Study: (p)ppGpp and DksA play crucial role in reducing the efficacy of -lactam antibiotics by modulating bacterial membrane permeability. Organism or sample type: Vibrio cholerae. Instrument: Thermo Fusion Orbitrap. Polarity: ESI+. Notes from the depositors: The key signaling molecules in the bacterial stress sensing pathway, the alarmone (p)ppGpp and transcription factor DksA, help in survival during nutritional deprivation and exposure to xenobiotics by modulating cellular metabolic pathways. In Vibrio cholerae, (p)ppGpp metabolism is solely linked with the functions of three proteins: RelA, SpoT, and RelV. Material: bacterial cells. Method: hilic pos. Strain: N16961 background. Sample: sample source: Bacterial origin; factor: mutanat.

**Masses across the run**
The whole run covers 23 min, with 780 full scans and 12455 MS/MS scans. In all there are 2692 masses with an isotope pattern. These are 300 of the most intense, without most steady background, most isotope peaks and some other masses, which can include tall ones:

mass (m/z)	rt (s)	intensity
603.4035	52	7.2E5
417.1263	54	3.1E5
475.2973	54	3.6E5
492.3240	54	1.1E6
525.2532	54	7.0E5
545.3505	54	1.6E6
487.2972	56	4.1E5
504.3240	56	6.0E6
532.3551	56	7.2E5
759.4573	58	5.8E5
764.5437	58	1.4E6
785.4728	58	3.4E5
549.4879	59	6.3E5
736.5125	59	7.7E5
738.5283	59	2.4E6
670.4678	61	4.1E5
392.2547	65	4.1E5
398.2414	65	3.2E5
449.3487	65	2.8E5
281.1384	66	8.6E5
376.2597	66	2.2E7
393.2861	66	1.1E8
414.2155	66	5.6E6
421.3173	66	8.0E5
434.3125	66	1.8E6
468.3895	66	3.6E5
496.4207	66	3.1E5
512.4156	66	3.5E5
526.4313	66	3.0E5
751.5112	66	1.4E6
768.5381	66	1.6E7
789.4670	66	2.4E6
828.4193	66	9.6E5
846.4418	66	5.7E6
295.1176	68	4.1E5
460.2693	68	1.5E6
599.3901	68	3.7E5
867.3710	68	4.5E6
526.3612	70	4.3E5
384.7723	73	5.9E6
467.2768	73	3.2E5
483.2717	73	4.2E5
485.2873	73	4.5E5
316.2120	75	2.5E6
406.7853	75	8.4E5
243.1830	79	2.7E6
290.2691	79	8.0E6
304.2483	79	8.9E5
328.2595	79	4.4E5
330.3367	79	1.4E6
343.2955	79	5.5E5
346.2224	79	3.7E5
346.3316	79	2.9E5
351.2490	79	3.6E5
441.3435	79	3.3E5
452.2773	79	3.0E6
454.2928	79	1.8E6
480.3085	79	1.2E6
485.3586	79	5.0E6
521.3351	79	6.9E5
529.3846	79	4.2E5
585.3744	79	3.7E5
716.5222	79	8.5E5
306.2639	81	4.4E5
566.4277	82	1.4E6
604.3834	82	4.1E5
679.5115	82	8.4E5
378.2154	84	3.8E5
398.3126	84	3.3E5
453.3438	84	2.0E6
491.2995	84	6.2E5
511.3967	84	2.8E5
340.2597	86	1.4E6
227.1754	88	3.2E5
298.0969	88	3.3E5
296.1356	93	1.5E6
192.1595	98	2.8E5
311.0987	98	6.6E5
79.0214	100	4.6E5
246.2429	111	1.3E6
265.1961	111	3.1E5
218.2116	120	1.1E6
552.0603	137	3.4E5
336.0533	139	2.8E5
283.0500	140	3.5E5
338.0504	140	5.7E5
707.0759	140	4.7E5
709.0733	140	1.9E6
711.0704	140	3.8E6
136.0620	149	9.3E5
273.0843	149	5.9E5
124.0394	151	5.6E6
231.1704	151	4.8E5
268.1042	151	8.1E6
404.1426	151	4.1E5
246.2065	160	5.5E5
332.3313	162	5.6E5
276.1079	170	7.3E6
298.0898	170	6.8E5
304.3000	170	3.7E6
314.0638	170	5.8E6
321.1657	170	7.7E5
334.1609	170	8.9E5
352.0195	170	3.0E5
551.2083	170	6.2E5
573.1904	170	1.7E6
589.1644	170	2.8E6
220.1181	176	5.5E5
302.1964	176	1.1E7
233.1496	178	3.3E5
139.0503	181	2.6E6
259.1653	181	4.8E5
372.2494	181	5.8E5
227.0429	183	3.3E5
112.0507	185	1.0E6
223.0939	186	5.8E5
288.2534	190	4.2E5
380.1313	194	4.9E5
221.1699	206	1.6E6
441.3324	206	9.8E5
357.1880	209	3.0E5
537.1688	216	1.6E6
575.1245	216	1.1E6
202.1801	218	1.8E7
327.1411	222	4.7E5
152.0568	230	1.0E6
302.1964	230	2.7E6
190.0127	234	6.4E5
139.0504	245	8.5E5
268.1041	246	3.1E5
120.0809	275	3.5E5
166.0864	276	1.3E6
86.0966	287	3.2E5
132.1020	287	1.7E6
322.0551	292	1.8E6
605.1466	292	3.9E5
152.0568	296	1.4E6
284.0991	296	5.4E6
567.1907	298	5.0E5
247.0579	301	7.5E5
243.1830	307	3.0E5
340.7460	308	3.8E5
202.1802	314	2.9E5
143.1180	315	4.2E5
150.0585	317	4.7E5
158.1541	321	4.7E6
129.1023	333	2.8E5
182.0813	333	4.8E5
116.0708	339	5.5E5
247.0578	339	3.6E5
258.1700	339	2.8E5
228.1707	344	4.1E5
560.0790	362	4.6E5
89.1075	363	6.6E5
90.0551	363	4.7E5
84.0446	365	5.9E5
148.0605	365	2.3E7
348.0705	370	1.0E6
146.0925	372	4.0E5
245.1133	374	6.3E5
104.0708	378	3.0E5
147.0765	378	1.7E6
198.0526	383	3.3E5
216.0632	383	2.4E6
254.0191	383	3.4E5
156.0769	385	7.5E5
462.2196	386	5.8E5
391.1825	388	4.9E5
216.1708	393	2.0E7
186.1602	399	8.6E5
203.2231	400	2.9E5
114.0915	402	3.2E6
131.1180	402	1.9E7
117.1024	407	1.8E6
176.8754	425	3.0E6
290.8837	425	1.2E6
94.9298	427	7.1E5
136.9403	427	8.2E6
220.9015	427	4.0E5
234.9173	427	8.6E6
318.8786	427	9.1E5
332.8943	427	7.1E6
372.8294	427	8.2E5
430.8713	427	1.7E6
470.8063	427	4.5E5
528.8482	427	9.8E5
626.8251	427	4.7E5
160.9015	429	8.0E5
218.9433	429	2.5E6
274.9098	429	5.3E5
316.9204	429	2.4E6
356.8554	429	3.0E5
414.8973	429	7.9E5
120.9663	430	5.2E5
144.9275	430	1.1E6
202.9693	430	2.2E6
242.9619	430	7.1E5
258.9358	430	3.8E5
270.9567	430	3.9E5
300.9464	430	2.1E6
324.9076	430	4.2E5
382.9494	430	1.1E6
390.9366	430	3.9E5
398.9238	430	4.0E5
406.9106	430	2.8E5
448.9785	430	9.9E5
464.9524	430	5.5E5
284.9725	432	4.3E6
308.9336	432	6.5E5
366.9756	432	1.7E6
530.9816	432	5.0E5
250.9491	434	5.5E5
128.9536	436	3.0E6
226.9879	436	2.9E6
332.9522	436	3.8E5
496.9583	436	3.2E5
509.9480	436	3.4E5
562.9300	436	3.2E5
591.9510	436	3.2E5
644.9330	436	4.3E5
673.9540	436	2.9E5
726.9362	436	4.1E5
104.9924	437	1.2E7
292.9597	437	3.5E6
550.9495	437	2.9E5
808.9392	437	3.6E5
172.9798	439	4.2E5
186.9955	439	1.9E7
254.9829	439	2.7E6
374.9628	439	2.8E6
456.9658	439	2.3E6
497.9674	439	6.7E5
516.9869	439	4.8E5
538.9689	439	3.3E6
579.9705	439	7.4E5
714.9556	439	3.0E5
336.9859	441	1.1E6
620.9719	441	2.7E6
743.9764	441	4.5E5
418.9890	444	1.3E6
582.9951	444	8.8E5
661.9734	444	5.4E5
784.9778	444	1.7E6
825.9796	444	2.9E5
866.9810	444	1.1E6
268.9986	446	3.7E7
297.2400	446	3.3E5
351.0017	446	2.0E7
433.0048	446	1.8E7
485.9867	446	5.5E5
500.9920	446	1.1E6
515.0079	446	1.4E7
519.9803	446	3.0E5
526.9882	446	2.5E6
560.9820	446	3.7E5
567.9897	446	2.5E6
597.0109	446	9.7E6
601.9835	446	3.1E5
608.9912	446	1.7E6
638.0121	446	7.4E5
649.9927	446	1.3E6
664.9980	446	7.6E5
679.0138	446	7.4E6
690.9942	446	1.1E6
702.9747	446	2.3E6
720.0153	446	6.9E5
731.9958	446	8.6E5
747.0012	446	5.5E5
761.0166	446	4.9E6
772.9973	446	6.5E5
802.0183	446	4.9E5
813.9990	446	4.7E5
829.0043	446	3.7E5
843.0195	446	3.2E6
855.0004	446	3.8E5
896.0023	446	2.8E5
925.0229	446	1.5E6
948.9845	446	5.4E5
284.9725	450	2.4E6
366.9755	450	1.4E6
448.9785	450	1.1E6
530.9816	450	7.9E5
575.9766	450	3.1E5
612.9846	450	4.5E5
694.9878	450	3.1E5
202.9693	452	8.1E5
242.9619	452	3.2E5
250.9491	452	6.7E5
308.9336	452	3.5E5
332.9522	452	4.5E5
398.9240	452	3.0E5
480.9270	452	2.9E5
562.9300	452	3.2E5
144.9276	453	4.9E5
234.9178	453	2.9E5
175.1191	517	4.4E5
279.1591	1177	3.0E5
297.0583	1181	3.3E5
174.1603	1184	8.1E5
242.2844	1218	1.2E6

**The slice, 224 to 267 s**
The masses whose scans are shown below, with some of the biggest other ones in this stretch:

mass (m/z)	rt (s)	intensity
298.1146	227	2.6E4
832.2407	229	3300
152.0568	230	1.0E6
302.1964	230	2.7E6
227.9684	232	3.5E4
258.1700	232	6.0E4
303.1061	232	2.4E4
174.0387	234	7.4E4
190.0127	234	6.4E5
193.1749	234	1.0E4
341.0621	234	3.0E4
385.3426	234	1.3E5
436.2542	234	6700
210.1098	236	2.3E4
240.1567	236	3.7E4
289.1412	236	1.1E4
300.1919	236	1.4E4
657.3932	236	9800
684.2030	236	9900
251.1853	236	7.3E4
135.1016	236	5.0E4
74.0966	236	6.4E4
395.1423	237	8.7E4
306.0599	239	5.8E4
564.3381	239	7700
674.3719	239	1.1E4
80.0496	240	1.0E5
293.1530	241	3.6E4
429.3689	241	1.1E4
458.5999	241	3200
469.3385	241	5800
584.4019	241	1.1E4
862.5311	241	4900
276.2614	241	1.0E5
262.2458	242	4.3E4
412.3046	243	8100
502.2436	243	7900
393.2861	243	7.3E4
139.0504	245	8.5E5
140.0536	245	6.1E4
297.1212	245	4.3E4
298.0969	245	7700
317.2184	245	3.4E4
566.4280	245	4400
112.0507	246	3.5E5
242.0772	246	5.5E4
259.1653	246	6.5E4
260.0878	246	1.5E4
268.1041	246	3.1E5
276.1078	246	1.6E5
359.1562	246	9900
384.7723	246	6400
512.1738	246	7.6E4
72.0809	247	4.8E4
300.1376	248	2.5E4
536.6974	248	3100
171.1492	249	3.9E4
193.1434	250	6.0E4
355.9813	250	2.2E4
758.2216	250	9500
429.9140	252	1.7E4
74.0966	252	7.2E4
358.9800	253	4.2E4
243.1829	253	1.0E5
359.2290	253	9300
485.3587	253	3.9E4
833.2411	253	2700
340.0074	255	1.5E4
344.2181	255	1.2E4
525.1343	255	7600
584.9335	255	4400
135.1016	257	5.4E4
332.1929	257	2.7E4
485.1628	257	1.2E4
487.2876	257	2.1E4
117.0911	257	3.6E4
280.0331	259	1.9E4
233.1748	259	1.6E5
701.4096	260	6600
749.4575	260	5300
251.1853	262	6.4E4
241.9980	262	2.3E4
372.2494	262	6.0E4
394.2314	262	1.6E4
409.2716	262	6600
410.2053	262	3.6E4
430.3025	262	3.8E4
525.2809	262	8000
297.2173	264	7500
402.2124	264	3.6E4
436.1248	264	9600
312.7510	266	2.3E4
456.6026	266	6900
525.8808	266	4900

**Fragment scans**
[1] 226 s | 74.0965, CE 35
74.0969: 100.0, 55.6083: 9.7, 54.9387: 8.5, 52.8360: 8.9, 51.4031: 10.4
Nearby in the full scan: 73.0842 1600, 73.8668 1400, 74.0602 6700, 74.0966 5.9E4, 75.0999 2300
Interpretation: Tentative composition C4H12N+. This scan alone may not settle the call.

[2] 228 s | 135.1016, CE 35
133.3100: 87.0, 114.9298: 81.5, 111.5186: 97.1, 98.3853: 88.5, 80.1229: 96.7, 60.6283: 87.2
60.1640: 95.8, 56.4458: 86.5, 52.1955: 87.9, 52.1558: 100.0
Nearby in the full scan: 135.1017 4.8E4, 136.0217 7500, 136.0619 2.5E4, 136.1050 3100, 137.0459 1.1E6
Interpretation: Tentative composition C6H15O3+. This scan alone may not settle the call. Much of the strong signal is not assigned to this ion.

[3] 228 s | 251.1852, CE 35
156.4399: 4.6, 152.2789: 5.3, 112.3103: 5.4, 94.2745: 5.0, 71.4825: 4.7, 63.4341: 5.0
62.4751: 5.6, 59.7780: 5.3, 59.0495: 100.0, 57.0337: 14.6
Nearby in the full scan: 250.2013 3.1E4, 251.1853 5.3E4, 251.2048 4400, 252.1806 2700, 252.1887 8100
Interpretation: Tentative composition C12H27O5+.
Peak formulas, by exact mass: 57.0337 C3H5O+; 59.0495 C3H7O+
Possible structures for C12H26O5 [M+H]+ (probability): Tetrapropylene glycol, CC(O)COC(C)COC(C)COC(C)CO: 0.40; CC(O)COC(C)COCC(C)OCC(C)O: 0.16; CCC(O)OC(C)COCC(C)OC(O)CC: 0.05; not listed: 0.39

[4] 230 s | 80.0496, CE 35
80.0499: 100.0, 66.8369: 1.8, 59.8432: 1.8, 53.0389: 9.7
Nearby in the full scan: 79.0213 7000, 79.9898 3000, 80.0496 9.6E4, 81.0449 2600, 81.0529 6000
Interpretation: The ion is C5H6N+. This scan alone may not settle the call.
Peak formulas, by exact mass: 53.0389 C4H5+; 80.0499 C5H6N+ (precursor)

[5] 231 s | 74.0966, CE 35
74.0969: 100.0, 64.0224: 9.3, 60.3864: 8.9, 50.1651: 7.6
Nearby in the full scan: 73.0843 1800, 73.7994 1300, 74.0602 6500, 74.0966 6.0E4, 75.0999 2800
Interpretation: Tentative composition C4H12N+. This scan alone may not settle the call.

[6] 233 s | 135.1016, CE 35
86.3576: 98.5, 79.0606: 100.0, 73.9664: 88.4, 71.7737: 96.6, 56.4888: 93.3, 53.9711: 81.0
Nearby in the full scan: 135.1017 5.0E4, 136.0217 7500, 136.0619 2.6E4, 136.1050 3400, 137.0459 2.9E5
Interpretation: Tentative composition C6H15O3+. Much of the strong signal is not assigned to this ion.

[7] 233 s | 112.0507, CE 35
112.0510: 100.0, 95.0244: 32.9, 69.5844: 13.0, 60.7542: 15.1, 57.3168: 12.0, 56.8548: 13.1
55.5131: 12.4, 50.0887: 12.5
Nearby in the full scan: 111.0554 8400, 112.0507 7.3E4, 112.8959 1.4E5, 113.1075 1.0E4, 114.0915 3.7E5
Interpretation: The ion is C4H6N3O+. This scan alone may not settle the call.

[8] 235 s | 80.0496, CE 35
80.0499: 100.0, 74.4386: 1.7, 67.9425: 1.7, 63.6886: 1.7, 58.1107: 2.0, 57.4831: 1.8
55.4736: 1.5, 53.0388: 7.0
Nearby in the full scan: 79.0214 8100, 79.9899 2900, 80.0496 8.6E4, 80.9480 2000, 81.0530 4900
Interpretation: The ion is C5H6N+. This scan alone may not settle the call.

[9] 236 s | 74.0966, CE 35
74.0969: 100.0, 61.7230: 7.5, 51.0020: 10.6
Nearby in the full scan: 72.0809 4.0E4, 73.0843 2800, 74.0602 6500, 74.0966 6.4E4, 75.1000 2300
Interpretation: Tentative composition C4H12N+. This scan alone may not settle the call.

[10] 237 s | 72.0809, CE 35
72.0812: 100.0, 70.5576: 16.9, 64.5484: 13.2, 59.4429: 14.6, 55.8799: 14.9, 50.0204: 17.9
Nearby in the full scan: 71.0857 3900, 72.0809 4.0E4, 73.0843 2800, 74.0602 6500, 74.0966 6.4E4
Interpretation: The ion is C4H10N+. This ion alone may not settle the call.

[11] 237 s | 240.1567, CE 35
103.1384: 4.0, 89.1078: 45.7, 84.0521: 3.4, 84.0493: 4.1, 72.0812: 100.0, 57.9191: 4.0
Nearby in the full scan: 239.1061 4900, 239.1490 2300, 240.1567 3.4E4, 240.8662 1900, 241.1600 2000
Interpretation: Unassigned.

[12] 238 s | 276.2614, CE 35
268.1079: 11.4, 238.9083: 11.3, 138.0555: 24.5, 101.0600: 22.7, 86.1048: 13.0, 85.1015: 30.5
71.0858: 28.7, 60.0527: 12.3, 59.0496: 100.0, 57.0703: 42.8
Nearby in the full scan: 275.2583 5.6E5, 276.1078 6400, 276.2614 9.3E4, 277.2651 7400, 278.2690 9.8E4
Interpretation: Ion C16H35O3+, likely [M+H]+ of C16H34O3; structure open. What was isolated is the M+1 isotope of that ion.

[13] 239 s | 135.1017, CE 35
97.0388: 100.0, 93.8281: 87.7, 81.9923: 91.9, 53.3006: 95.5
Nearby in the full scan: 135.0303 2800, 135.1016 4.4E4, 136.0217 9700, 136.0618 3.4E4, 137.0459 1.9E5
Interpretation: The ion is C6H15O3+. This scan alone may not settle the call. Much of the strong signal is not assigned to this ion.

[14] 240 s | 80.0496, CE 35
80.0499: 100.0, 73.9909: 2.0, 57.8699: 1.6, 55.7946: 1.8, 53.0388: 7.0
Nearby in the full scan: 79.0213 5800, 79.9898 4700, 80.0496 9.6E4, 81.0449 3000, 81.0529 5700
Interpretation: The ion is C5H6N+. This scan alone may not settle the call.
Peak formulas, by exact mass: 53.0388 C4H5+; 80.0499 C5H6N+ (precursor)

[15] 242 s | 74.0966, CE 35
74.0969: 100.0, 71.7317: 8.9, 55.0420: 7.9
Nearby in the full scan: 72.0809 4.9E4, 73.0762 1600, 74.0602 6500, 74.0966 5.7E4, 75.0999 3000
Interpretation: Tentative composition C4H12N+. This scan alone may not settle the call.

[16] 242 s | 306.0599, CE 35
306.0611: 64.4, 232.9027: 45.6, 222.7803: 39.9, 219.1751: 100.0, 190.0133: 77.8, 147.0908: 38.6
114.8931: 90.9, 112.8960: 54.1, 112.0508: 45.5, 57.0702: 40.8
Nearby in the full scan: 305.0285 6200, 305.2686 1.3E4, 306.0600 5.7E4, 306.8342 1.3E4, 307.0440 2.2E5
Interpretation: The ion is C10H13KN5O4+. This ion alone may not settle the call. Much of the strong signal is not assigned to this ion.

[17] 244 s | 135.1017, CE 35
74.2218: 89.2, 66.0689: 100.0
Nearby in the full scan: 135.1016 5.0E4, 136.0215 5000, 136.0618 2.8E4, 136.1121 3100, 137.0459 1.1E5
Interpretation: The ion is C6H15O3+. This scan alone may not settle the call.

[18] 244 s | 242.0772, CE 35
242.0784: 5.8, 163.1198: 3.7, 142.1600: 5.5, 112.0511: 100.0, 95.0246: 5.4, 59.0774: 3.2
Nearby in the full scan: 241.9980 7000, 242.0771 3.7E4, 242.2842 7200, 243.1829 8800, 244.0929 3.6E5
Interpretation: The ion is C9H12N3O5+.
Peak formulas, by exact mass: 95.0246 C4H3N2O+; 112.0511 C4H6N3O+; 242.0784 C9H12N3O5+ (precursor)
Possible structures for C9H11N3O5 [M+H]+ (probability): Nc1ccn(C2OC(CO)C(O)C2=O)c(=O)n1: 0.07; Nc1ccn(C(C=O)OC(C=O)CO)c(=O)n1: 0.07; not listed: 0.86

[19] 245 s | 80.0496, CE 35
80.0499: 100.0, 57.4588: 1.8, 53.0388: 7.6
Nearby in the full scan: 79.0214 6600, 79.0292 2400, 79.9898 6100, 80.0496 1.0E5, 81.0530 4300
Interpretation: The ion is C5H6N+. This scan alone may not settle the call.
Peak formulas, by exact mass: 53.0388 C4H5+; 80.0499 C5H6N+ (precursor)

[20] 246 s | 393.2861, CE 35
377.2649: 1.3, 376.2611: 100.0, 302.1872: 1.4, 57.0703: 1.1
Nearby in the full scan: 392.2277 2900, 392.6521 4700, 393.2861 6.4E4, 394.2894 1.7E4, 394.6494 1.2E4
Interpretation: Tentatively CC(C)(C)C(=O)Nc1cc(NC(=O)C(C)(C)C)cc(NC(=O)C(C)(C)C)c1 or a related isomer (C21H33N3O3, [M+NH4]+). Class: Benzene and substituted derivatives.
Peak formulas, by exact mass: 376.2611 C21H34N3O3+
Possible structures for C21H33N3O3 [M+NH4]+ (probability): CC(C)(C)C(=O)Nc1cc(NC(=O)C(C)(C)C)cc(NC(=O)C(C)(C)C)c1: 0.36; not listed: 0.64

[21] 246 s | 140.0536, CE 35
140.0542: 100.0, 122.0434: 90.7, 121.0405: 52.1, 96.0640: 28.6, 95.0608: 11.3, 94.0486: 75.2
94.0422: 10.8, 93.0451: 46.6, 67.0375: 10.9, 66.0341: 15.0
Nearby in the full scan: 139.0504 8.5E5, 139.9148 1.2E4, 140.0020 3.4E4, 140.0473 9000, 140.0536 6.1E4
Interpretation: The ion is C6H7N2O2+. What was isolated is the M+1 isotope of that ion.

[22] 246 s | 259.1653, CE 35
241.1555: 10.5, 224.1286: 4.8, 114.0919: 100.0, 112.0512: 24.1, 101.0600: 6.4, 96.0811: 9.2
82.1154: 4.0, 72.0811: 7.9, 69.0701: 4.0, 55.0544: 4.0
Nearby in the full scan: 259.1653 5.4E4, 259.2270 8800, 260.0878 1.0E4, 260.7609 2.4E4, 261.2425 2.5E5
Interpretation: Ion C12H23N2O4+, likely [M+H]+ of C12H22N2O4; structure open.
Peak formulas, by exact mass: 72.0811 C4H10N+; 96.0811 C6H10N+; 101.0600 C5H9O2+; 114.0919 C6H12NO+; 224.1286 C12H18NO3+; 241.1555 C12H21N2O3+
Possible structures for C12H22N2O4 [M+H]+ (probability): NC(=O)CCCCCNC(=O)CCCCC(=O)O (in silico): 0.15; not listed: 0.85

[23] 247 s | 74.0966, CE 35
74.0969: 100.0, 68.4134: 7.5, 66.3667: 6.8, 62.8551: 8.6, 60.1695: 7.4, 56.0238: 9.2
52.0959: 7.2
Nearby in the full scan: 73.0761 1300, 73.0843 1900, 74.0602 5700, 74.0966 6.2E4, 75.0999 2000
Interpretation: Tentative composition C4H12N+. This scan alone may not settle the call.

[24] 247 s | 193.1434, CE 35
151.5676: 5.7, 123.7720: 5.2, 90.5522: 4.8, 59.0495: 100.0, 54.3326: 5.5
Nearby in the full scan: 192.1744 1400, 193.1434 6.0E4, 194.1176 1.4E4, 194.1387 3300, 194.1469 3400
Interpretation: Ion C9H21O4+, likely [M+H]+ of C9H20O4; structure open. This scan alone may not settle the call.
Peak formulas, by exact mass: 59.0495 C3H7O+
Possible structures for C9H20O4 [M+H]+ (probability): 2-[2-(2-hydroxypropoxy)propoxy]propan-1-ol, CC(O)COC(C)COC(C)CO: 0.13; 3-[3-(3-hydroxypropoxy)propoxy]propan-1-ol, OCCCOCCCOCCCO: 0.09; 1-[2-(2-hydroxypropoxy)propoxy]propan-2-ol, CC(O)COCC(C)OCC(C)O: 0.03; not listed: 0.75

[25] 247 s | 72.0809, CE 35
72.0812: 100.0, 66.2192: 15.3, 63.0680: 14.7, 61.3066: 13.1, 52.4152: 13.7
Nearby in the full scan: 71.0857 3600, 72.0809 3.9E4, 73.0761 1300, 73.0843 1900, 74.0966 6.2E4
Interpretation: Tentative composition C4H10N+. Possibly formed in the source.

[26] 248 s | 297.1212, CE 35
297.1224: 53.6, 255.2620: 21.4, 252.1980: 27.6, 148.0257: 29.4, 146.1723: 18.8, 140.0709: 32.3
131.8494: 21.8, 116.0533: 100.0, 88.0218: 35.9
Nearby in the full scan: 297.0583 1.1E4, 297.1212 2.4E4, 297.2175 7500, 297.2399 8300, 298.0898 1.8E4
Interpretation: Comes out with scan 22, and together they fit one molecule, C12H22N2O4, as [M+H]+ there and [M+K]+ here. The ion is then C12H22KN2O4+.

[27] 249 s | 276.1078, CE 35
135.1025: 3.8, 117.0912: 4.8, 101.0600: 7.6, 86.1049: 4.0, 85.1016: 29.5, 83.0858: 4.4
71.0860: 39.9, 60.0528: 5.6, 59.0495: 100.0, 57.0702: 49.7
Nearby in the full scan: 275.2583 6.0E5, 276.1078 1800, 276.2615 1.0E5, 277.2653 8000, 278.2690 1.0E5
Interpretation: Tentative composition C11H18NO7+. The spectrum may be mixed.
Peak formulas, by exact mass: 57.0702 C4H9+; 59.0495 C3H7O+; 71.0860 C5H11+; 83.0858 C6H11+; 85.1016 C6H13+; 101.0600 C5H9O2+; 117.0912 C6H13O2+

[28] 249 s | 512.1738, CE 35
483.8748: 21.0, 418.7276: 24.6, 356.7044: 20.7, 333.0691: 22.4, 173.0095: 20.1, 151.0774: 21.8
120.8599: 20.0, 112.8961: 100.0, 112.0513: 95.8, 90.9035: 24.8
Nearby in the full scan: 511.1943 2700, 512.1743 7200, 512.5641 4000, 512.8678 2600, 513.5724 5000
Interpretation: Not annotated. The spectrum may be mixed.

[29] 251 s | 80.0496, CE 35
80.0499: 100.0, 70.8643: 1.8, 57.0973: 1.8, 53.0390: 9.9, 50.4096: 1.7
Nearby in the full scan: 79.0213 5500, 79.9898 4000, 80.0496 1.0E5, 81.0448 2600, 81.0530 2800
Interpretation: The ion is C5H6N+. This scan alone may not settle the call.
Peak formulas, by exact mass: 53.0390 C4H5+; 80.0499 C5H6N+ (precursor)

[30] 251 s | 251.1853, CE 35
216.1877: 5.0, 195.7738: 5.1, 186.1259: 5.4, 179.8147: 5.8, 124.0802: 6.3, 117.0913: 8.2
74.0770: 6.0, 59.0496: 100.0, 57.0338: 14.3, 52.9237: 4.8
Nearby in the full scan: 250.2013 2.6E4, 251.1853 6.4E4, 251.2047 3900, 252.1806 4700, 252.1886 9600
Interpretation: Tentatively Tetrapropylene glycol, CC(O)COC(C)COC(C)COC(C)CO or a related isomer (C12H26O5, [M+H]+).
Peak formulas, by exact mass: 57.0338 C3H5O+; 59.0496 C3H7O+; 117.0913 C6H13O2+
Possible structures for C12H26O5 [M+H]+ (probability): Tetrapropylene glycol, CC(O)COC(C)COC(C)COC(C)CO: 0.37; CC(O)COCC(C)OC(C)COCC(C)O: 0.07; 1-[2-[2-(2-hydroxypropoxy)propoxy]propoxy]propan-2-ol, CC(O)COCC(C)OCC(C)OCC(C)O: 0.06; 3-[3-[3-(3-hydroxypropoxy)propoxy]propoxy]propan-1-ol, OCCCOCCCOCCCOCCCO: 0.04; not listed: 0.46

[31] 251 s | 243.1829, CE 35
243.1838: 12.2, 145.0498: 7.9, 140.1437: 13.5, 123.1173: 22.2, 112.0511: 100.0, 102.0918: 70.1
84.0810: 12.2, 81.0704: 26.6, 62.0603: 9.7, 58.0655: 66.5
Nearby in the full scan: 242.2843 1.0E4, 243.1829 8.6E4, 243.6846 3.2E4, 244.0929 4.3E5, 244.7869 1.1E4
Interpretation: Likely multiply charged ion. This ion alone may not settle the call.

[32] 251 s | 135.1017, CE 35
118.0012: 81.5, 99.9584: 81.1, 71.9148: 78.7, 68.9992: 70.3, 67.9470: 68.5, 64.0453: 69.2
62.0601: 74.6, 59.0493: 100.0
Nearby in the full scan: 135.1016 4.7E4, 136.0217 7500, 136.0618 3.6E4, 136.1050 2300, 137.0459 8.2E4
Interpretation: Ion C6H15O3+, likely [M+H]+ of C6H14O3; structure open. Much of the strong signal is not assigned to this ion.

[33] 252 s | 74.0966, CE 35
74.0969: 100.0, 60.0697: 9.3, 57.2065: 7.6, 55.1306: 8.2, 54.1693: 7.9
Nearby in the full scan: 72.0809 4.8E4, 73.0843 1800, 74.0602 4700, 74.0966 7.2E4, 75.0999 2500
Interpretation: Tentative composition C4H12N+. This scan alone may not settle the call.

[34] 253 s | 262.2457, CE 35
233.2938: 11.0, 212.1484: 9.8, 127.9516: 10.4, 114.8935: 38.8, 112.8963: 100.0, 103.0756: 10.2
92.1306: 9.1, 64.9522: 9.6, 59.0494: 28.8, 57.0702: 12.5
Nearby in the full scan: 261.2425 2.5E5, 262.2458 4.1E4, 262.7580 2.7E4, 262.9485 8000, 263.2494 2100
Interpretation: The ion is C15H33O3+. What was isolated is the M+1 isotope of that ion.

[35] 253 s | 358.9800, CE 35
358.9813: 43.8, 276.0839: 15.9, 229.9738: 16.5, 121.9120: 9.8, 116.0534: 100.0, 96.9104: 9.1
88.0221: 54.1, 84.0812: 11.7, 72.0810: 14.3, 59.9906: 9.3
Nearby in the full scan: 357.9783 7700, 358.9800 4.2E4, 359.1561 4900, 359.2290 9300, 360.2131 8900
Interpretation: No confident match or formula.

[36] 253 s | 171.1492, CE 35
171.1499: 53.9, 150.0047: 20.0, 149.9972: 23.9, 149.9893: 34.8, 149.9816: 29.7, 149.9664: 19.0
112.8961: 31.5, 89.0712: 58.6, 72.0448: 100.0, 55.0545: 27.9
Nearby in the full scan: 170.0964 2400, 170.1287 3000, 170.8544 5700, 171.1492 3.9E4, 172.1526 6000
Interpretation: The ion is C9H19N2O+. This scan alone may not settle the call.

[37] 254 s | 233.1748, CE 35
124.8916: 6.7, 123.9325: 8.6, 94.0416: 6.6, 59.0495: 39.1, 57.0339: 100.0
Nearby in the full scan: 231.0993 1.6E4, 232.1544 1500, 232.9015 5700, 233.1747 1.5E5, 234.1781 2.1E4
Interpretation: Tentative composition C12H25O4+.
Peak formulas, by exact mass: 57.0339 C3H5O+; 59.0495 C3H7O+
Possible structures (probability): 3-[3-(3-prop-2-enoxypropoxy)propoxy]propan-1-ol, C=CCOCCCOCCCOCCCO as [M+H]+: 0.15; Tetrapropylene glycol, CC(O)COC(C)COC(C)COC(C)CO as [M+H-H2O]+: 0.04; not listed: 0.81

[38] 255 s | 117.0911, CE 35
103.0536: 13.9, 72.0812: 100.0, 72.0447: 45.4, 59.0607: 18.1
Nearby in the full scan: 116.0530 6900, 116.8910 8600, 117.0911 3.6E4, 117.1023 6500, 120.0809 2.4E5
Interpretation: Tentative composition C6H13O2+. Possibly formed in the source. Much of the strong signal is not assigned to this ion.

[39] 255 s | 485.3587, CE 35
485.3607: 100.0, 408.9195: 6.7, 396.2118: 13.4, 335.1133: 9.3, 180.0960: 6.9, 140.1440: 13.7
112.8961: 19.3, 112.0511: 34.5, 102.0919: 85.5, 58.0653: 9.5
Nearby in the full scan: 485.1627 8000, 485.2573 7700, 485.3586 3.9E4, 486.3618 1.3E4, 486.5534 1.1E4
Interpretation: Not annotated.

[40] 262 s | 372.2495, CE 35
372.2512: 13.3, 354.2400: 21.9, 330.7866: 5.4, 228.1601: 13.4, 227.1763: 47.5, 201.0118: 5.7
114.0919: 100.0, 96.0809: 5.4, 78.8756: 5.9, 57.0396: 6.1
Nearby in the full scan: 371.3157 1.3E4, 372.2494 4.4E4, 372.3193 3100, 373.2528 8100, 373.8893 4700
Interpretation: The ion is C18H34N3O5+.
Peak formulas, by exact mass: 96.0809 C6H10N+; 114.0919 C6H12NO+; 227.1763 C12H23N2O2+; 228.1601 C12H22NO3+; 354.2400 C18H32N3O4+; 372.2512 C18H34N3O5+ (precursor)

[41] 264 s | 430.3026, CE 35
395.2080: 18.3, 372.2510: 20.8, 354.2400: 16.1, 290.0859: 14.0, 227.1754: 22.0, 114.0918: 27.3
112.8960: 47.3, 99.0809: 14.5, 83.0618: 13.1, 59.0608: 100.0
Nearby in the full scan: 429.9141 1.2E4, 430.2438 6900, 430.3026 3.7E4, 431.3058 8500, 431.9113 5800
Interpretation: No confident match or formula.

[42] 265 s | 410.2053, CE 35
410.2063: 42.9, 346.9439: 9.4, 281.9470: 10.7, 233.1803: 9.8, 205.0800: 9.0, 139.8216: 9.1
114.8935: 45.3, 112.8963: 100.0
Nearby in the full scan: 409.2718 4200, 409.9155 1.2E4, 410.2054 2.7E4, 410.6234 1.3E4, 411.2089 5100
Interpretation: Appears at about the same time as scan 40, and together they fit one molecule, C18H33N3O5, as [M+H]+ there and [M+K]+ here. The ion is then C18H33KN3O5+.

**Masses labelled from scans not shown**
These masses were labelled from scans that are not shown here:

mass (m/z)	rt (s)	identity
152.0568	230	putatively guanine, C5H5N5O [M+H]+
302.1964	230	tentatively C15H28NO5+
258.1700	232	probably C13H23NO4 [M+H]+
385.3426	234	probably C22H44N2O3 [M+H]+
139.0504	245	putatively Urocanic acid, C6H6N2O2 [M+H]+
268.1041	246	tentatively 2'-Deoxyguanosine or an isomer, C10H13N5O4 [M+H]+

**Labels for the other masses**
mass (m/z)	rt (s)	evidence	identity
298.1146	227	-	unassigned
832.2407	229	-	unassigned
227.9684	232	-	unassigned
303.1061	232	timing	probably [2M+H]+ of the molecule that gives 152.0568 (putatively guanine)
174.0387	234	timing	probably [M+Na]+ of the molecule that gives 152.0568 (putatively guanine)
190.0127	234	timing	probably [M+K]+ of the molecule that gives 152.0568 (putatively guanine)
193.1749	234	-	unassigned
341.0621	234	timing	probably [2M+K]+ of the molecule that gives 152.0568 (putatively guanine)
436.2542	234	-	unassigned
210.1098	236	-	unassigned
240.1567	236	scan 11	unassigned
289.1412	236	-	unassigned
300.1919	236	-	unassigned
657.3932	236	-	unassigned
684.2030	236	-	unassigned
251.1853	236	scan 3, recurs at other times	tentatively C12H27O5+ (perhaps background, or a peak's tail)
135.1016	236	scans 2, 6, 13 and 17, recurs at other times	tentatively C6H15O3+ (the spectrum may be mixed) (perhaps background, or a peak's tail)
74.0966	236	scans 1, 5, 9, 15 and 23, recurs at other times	tentatively C4H12N+ (perhaps background, or a peak's tail)
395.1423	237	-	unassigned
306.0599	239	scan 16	probably C10H13KN5O4+ (the spectrum may be mixed)
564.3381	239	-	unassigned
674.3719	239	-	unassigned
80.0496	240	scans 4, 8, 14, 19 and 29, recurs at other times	probably C5H6N+ (perhaps background, or a peak's tail)
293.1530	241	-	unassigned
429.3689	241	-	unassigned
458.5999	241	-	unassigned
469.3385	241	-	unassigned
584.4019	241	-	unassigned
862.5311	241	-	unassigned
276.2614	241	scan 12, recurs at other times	perhaps an isotope peak of C16H35O3+ (perhaps background, or a peak's tail)
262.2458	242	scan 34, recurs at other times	perhaps an isotope peak of C15H33O3+ (perhaps background, or a peak's tail)
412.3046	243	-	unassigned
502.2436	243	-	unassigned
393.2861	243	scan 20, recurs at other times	tentatively CC(C)(C)C(=O)Nc1cc(NC(=O)C(C)(C)C)cc(NC(=O)C(C)(C)C)c1 or an isomer, C21H33N3O3 [M+NH4]+, usually a lab contaminant (perhaps background, or a peak's tail)
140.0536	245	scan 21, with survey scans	probably an isotope peak of 139.0504
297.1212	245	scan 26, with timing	probably [M+K]+ of the molecule that gives 259.1653 (C12H22N2O4)
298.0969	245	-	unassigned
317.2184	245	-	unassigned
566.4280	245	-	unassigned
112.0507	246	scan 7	probably C4H6N3O+
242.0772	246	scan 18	C9H12N3O5+
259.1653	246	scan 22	probably C12H22N2O4 [M+H]+
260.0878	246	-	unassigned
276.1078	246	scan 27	tentatively C11H18NO7+ (the spectrum may be mixed)
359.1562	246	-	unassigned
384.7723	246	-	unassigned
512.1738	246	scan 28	unassigned
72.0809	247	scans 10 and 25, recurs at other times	probably C4H10N+ (perhaps background, or a peak's tail)
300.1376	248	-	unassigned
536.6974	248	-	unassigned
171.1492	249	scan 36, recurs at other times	probably C9H19N2O+ (perhaps background, or a peak's tail)
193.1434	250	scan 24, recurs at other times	probably C9H20O4 [M+H]+ (perhaps background, or a peak's tail)
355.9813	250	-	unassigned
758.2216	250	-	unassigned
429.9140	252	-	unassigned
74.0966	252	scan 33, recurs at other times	tentatively C4H12N+ (perhaps background, or a peak's tail)
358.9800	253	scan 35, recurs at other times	unassigned (perhaps background, or a peak's tail)
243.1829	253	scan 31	probably a multiply charged ion
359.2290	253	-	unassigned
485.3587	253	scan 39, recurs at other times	unassigned (perhaps background, or a peak's tail)
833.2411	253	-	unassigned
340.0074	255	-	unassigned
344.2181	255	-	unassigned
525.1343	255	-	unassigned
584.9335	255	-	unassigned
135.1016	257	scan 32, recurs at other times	probably C6H14O3 [M+H]+ (the spectrum may be mixed) (perhaps background, or a peak's tail)
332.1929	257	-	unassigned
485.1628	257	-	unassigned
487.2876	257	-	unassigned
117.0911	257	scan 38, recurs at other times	tentatively C6H13O2+ (the spectrum may be mixed) (perhaps background, or a peak's tail)
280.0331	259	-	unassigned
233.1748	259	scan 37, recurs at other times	tentatively C12H25O4+ (perhaps background, or a peak's tail)
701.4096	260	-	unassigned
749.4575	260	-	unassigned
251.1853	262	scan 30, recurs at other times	tentatively Tetrapropylene glycol or an isomer, C12H26O5 [M+H]+, usually a lab contaminant (perhaps background, or a peak's tail)
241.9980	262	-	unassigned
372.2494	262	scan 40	C18H34N3O5+, which with 394.2314 and 410.2053 fits [M+H]+ of C18H33N3O5
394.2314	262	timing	probably [M+Na]+ of the molecule that gives 372.2494 (C18H33N3O5)
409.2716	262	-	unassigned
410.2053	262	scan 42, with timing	probably [M+K]+ of the molecule that gives 372.2494 (C18H33N3O5)
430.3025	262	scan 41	unassigned
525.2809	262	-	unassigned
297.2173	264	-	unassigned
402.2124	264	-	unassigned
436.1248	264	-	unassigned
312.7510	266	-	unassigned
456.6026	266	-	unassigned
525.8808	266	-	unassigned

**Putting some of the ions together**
- At 230 s, 5 masses probably come from one molecule, putatively guanine (C5H5N5O): 152.0568 [M+H]+, 174.0387 [M+Na]+, 190.0127 [M+K]+, 303.1061 [2M+H]+ and 341.0621 [2M+K]+.
- At 246 s, 2 masses probably come from one molecule, C12H22N2O4: 259.1653 [M+H]+ and 297.1212 [M+K]+.
- At 262 s, 3 masses probably come from one molecule, C18H33N3O5: 372.2494 [M+H]+, 394.2314 [M+Na]+ and 410.2053 [M+K]+.